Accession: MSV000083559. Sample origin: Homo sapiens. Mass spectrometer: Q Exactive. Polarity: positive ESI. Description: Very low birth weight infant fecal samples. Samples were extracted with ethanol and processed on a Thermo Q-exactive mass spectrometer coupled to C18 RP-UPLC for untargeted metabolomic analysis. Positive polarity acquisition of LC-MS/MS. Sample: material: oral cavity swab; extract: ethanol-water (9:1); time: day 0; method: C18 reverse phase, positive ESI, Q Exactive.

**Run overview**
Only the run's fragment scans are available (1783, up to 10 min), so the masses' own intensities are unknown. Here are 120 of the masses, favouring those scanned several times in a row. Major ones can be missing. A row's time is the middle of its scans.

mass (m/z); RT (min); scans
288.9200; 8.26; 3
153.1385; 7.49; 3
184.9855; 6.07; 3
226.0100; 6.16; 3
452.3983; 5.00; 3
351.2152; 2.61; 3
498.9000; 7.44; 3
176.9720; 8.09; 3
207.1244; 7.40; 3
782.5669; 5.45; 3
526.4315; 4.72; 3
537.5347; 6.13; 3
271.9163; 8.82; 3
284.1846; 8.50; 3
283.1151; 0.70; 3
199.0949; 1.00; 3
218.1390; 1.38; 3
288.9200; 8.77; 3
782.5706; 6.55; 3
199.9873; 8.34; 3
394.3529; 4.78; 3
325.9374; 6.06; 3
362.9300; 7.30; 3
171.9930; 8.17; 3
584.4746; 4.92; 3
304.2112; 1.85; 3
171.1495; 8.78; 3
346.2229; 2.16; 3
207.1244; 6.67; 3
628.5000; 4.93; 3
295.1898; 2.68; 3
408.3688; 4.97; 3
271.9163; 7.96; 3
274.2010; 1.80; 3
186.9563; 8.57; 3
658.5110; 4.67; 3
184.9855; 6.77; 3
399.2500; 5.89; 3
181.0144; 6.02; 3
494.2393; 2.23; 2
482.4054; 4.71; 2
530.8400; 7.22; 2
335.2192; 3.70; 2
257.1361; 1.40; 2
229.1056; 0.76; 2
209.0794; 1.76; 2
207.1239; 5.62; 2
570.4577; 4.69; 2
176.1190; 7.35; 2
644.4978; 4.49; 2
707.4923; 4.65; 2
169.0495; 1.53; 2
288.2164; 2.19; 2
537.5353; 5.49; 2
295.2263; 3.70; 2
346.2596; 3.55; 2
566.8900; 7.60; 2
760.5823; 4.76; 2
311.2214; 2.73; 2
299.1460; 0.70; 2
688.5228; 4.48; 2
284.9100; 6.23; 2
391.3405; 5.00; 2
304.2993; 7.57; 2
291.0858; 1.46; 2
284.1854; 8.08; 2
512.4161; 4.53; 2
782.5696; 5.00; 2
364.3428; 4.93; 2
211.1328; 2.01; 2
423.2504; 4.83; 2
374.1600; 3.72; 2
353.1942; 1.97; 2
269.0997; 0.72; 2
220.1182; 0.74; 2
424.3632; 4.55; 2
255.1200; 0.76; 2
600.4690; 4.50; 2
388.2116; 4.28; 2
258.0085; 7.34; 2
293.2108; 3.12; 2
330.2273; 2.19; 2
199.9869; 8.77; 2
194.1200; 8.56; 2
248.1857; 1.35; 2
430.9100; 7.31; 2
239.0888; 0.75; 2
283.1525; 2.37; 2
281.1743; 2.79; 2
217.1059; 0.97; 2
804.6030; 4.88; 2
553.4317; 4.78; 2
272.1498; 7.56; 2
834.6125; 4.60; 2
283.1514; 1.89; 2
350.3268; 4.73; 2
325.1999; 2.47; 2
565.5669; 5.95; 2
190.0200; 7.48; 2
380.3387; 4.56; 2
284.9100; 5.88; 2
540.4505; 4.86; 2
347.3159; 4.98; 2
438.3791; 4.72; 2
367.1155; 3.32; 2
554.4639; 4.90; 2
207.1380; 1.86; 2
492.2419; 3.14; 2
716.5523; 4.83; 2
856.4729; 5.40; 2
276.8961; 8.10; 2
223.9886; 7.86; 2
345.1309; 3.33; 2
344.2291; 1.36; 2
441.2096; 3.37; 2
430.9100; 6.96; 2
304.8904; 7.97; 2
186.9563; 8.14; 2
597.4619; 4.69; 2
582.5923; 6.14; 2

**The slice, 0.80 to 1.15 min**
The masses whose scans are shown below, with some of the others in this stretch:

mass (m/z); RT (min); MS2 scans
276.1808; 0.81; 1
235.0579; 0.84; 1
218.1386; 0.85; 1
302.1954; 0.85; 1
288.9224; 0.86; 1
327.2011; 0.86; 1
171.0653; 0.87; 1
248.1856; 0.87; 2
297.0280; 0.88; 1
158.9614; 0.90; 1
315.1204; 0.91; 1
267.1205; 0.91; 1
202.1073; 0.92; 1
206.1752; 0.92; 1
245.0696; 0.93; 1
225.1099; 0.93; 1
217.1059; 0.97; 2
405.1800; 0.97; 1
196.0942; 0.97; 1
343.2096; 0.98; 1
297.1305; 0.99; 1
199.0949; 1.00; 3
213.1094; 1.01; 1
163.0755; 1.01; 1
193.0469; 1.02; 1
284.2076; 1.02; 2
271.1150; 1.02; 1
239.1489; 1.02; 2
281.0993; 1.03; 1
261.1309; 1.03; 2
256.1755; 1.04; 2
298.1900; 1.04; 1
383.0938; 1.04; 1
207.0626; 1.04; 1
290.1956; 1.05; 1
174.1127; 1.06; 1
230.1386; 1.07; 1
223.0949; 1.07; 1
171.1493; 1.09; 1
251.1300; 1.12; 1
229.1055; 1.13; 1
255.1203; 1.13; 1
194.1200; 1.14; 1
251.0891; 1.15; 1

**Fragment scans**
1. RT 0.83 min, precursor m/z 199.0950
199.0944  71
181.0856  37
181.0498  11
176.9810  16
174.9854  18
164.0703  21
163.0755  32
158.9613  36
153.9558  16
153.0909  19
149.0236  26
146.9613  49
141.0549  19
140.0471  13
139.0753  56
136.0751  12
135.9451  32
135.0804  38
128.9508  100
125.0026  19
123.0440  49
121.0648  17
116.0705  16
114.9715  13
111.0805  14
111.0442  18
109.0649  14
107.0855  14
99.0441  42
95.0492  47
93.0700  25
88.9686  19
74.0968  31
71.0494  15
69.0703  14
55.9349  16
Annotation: Precursor loses H2O to 181.0856. Low-mass fragments fit 141.0549 C7H9O3+, 135.0804 C9H11O+, 111.0805 C7H11O+, 111.0442 C6H7O2+, 109.0649 C7H9O+, 107.0855 C8H11+, 99.0441 C5H7O2+, 95.0492 C6H7O+, 93.0700 C7H9+, 71.0494 C4H7O+, 69.0703 C5H9+. No formula scored well. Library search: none.

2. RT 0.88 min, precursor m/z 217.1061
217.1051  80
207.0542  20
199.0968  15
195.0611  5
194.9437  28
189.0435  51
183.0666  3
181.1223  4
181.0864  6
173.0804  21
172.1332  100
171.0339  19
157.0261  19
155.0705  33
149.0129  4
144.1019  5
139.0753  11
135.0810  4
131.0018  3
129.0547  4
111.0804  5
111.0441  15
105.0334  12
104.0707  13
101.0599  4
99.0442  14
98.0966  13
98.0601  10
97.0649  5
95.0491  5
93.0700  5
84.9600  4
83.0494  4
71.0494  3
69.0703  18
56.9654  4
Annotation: Ion formula probably C9H14N4NaO+. A better scan would help confirm this.

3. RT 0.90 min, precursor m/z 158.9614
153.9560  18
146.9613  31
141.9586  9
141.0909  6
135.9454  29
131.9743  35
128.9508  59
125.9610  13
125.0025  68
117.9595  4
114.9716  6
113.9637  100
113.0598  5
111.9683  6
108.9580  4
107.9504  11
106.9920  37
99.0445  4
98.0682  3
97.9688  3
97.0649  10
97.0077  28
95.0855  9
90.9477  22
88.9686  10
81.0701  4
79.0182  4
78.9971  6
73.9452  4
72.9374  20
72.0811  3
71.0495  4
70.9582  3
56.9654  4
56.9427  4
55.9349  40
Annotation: Likely salt cluster ion.

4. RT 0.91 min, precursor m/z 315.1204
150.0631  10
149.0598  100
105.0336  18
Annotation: Ion formula probably C16H20NaO5+. Possibly formed in the source.
Peak assignments: 149.0598 C9H9O2+; 105.0336 C7H5O+

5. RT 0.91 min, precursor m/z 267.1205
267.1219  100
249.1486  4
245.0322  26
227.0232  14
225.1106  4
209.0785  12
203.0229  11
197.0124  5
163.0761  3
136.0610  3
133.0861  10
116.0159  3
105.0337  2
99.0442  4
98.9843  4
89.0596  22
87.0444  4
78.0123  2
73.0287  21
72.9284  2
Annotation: Ion C12H20NaO5+, likely [M+Na]+ of C12H20O5; structure open.
Peak assignments: 267.1219 precursor; 225.1106 C10H18NaO4+; 209.0785 C9H14NaO4+; 163.0761 C10H11O2+; 133.0861 C6H13O3+; 105.0337 C7H5O+; 99.0442 C5H7O2+; 89.0596 C4H9O2+; 87.0444 C4H7O2+; 73.0287 C3H5O2+
Chance of each structure for C12H20O5 [M+Na]+: 0.08 CC1(C)OCC(C2CC3OC(C)(C)OC3O2)O1; 0.04 C=CCC1OC2COC(C)(C)OC2C(O)C1O; 0.03 CC1(C)OC2CC3(O)CC(OC3CCO)C2O1; 0.85 not listed

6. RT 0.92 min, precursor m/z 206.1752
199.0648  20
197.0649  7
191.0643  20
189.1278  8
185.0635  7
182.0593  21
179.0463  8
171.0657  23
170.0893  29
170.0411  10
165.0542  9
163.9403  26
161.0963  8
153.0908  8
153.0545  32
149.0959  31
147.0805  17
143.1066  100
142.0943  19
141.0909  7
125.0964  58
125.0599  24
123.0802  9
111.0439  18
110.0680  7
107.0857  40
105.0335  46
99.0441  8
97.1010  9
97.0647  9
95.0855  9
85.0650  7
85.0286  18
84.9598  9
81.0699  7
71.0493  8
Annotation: Ion C10H24NO3+, likely [M+NH4]+ of C10H20O3; structure open.

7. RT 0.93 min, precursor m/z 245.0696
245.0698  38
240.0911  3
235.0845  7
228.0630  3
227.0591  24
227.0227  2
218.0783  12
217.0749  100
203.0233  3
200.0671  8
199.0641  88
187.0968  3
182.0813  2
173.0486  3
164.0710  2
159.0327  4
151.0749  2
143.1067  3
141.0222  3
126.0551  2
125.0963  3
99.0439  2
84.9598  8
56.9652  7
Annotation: Likely metal adduct ion.

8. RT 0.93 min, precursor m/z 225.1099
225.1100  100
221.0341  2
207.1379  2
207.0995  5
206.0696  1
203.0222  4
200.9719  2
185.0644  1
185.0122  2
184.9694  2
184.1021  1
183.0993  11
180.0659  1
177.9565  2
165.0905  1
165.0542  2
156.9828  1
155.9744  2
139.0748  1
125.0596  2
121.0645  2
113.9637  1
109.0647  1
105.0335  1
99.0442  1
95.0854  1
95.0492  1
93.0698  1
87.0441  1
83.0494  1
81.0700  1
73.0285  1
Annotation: Ion formula probably C10H18NaO4+. A better scan would help confirm this.

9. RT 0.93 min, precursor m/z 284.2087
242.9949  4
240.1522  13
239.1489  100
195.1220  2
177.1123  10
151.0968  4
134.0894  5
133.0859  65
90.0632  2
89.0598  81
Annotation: Tentatively 3,6,9,12,15-Pentaoxaheptadecan-1-ol, CCOCCOCCOCCOCCOCCO (C12H26O6, [M+NH4]+).
Peak assignments: 239.1489 C10H23O6+; 151.0968 C6H15O4+; 133.0859 C6H13O3+; 89.0598 C4H9O2+
Chance of each structure for C12H26O6 [M+NH4]+: 0.55 3,6,9,12,15-Pentaoxaheptadecan-1-ol, CCOCCOCCOCCOCCOCCO; 0.45 not listed

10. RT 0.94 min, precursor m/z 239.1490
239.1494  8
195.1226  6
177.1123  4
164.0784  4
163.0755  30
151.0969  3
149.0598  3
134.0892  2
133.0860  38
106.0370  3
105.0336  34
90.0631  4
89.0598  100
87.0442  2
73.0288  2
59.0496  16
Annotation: [M+H]+ of C10H22O6; probably pentaethylene glycol, OCCOCCOCCOCCOCCO or a near isomer.
Peak assignments: 239.1494 precursor; 195.1226 C8H19O5+; 133.0860 C6H13O3+; 105.0336 C7H5O+; 89.0598 C4H9O2+; 59.0496 C3H7O+
Chance of each structure for C10H22O6 [M+H]+: 0.45 pentaethylene glycol, OCCOCCOCCOCCOCCO; 0.55 not listed

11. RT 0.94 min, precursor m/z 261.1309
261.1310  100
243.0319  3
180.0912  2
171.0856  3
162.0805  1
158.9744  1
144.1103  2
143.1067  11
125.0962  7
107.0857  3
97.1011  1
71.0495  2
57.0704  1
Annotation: Elutes with scan 10, and together they fit one molecule, C10H22O6, as [M+H]+ there and [M+Na]+ here. Likely pentaethylene glycol, OCCOCCOCCOCCOCCO (C10H22O6, [M+Na]+). Likely class: Organooxygen compounds. Another ion of the same compound would help confirm this.
Peak assignments: 261.1310 precursor; 143.1067 C8H15O2+; 125.0962 C8H13O+; 107.0857 C8H11+; 97.1011 C7H13+; 71.0495 C4H7O+; 57.0704 C4H9+

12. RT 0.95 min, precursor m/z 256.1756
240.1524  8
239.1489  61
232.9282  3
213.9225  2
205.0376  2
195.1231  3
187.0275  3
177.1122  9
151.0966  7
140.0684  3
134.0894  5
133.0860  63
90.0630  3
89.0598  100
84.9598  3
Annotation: Appears at about the same time as scan 10, and the two masses fit one molecule, C10H22O6, as [M+H]+ there and [M+NH4]+ here. C10H22O6, seen as [M+NH4]+; assigned to pentaethylene glycol, OCCOCCOCCOCCOCCO.
Peak assignments: 239.1489 C10H23O6+; 177.1122 C8H17O4+ (piece *CCOCCOCCOCCO); 151.0966 C6H15O4+ (piece *OCCOCCOCCO); 133.0860 C6H13O3+ (piece *CCOCCOCCO); 89.0598 C4H9O2+ (piece *CCOCCO)
Chance of each structure for C10H22O6 [M+NH4]+: 0.90 pentaethylene glycol, OCCOCCOCCOCCOCCO; 0.10 not listed

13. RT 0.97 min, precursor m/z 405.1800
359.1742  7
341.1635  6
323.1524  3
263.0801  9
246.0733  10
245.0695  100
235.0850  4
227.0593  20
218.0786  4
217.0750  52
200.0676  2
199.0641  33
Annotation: Formula candidates: C16H29N4O6S+ 0.33. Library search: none.

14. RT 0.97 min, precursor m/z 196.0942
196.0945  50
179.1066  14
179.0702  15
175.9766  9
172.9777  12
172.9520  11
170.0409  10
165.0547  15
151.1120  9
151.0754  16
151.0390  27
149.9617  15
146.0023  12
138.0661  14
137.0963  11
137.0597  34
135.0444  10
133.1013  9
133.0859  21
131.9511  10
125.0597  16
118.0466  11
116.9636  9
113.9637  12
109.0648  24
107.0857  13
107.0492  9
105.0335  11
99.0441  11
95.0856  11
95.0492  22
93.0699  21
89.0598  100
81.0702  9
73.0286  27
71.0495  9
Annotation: Ion formula C8H15NNaO3+; adduct and structure open. Another ion of the same compound would help confirm this.
Peak assignments: 196.0945 precursor; 137.0597 C8H9O2+; 133.0859 C6H13O3+; 125.0597 C7H9O2+; 109.0648 C7H9O+; 107.0857 C8H11+; 107.0492 C7H7O+; 105.0335 C7H5O+; 99.0441 C5H7O2+; 95.0856 C7H11+; 95.0492 C6H7O+; 93.0699 C7H9+; 89.0598 C4H9O2+; 81.0702 C6H9+; 73.0286 C3H5O2+; 71.0495 C4H7O+

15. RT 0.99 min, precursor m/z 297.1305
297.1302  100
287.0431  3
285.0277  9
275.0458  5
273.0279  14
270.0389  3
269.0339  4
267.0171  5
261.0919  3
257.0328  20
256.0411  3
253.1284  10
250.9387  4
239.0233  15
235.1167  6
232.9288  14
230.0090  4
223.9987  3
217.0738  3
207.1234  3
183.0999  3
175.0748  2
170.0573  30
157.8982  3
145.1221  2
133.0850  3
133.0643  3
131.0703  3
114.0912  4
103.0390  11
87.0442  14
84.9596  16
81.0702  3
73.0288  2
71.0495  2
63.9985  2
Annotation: Ion formula probably C13H22NaO6+. Another ion of the same compound would help confirm this.

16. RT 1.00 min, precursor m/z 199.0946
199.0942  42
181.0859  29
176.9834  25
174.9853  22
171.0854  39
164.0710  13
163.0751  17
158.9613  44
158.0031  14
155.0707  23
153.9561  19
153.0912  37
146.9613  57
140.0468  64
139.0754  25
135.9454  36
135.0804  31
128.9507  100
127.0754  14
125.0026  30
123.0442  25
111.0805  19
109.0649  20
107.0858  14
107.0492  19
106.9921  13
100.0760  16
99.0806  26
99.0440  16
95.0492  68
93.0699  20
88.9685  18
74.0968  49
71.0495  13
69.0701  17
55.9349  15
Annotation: Ion formula probably C8H16NaO4+. Another ion of the same compound would help confirm this. Much of the strong signal is not assigned to this ion.

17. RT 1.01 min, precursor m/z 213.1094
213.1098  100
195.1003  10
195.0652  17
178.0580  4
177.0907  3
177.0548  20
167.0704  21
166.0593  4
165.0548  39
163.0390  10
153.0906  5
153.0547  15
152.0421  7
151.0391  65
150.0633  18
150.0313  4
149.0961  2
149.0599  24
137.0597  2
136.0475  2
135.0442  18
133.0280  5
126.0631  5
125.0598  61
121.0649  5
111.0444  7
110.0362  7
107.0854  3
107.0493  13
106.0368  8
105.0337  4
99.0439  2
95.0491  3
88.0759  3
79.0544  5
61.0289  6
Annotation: Ion formula probably C9H18NaO4+. The call may need more than this one scan. Much of the strong signal is not assigned to this ion.

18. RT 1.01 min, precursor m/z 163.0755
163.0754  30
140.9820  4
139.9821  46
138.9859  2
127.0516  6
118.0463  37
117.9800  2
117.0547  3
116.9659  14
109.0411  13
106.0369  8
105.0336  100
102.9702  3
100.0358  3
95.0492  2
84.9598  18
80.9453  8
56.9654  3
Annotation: Ion formula C10H11O2+; adduct and structure open.

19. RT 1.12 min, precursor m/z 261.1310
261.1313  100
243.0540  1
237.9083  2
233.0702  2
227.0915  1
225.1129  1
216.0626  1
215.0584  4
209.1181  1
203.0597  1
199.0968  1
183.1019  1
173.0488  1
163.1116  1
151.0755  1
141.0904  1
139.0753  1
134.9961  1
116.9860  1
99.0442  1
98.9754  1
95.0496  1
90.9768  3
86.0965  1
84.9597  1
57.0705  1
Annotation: Elutes with scan 10, and together they fit one molecule, C10H22O6, as [M+H]+ there and [M+Na]+ here. From this scan alone: Low-mass fragments fit 95.0496 C6H7O+, 86.0965 C5H12N+, 57.0705 C4H9+. No formula scored well. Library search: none.

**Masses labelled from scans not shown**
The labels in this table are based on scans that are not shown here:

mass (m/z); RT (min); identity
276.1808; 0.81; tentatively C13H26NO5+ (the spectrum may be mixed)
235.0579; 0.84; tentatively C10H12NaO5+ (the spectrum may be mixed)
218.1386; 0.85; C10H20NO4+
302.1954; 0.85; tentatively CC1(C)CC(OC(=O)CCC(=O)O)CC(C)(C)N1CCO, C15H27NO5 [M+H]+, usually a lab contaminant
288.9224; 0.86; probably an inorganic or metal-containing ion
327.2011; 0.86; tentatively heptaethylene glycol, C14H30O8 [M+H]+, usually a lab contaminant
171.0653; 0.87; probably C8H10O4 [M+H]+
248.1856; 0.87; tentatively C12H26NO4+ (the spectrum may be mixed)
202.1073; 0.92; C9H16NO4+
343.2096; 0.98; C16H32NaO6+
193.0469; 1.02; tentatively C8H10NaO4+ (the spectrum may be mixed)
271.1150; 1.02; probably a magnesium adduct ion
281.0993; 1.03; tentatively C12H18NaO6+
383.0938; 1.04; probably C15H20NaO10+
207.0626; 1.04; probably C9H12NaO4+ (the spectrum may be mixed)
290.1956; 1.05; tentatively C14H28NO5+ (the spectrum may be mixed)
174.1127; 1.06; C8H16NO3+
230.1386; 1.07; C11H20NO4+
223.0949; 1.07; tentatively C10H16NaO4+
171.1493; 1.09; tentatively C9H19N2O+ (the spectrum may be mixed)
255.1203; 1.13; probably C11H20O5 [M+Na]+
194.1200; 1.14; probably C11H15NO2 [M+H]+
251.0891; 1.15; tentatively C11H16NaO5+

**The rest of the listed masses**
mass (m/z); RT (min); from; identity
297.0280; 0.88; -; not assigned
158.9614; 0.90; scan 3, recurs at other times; probably a salt cluster ion (perhaps background, or a peak's tail)
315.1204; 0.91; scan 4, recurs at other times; tentatively C16H20NaO5+ (perhaps background, or a peak's tail)
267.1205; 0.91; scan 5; probably C12H20O5 [M+Na]+
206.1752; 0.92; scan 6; probably C10H20O3 [M+NH4]+
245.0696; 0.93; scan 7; probably a metal adduct ion
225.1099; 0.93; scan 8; tentatively C10H18NaO4+
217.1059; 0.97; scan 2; tentatively C9H14N4NaO+
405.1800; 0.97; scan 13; not assigned
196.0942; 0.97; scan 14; probably C8H15NNaO3+
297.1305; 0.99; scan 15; tentatively C13H22NaO6+
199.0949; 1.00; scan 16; tentatively C8H16NaO4+ (the spectrum may be mixed)
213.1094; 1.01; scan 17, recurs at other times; tentatively C9H18NaO4+ (the spectrum may be mixed) (perhaps background, or a peak's tail)
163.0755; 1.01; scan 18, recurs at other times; probably C10H11O2+ (perhaps background, or a peak's tail)
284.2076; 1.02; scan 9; tentatively 3,6,9,12,15-Pentaoxaheptadecan-1-ol, C12H26O6 [M+NH4]+, usually a lab contaminant
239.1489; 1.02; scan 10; likely pentaethylene glycol or an isomer, C10H22O6 [M+H]+, usually a lab contaminant
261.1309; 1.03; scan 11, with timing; probably [M+Na]+ of the molecule that gives 239.1489 (likely pentaethylene glycol or an isomer), usually a lab contaminant
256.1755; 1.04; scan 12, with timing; probably [M+NH4]+ of the molecule that gives 239.1489 (likely pentaethylene glycol or an isomer), usually a lab contaminant
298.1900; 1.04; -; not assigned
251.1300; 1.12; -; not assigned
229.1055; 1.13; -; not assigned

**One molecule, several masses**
- At 1.02 min, 3 masses probably come from one molecule, likely pentaethylene glycol or an isomer (C10H22O6), usually a lab contaminant: 239.1489 [M+H]+, 261.1309 [M+Na]+ and 256.1755 [M+NH4]+.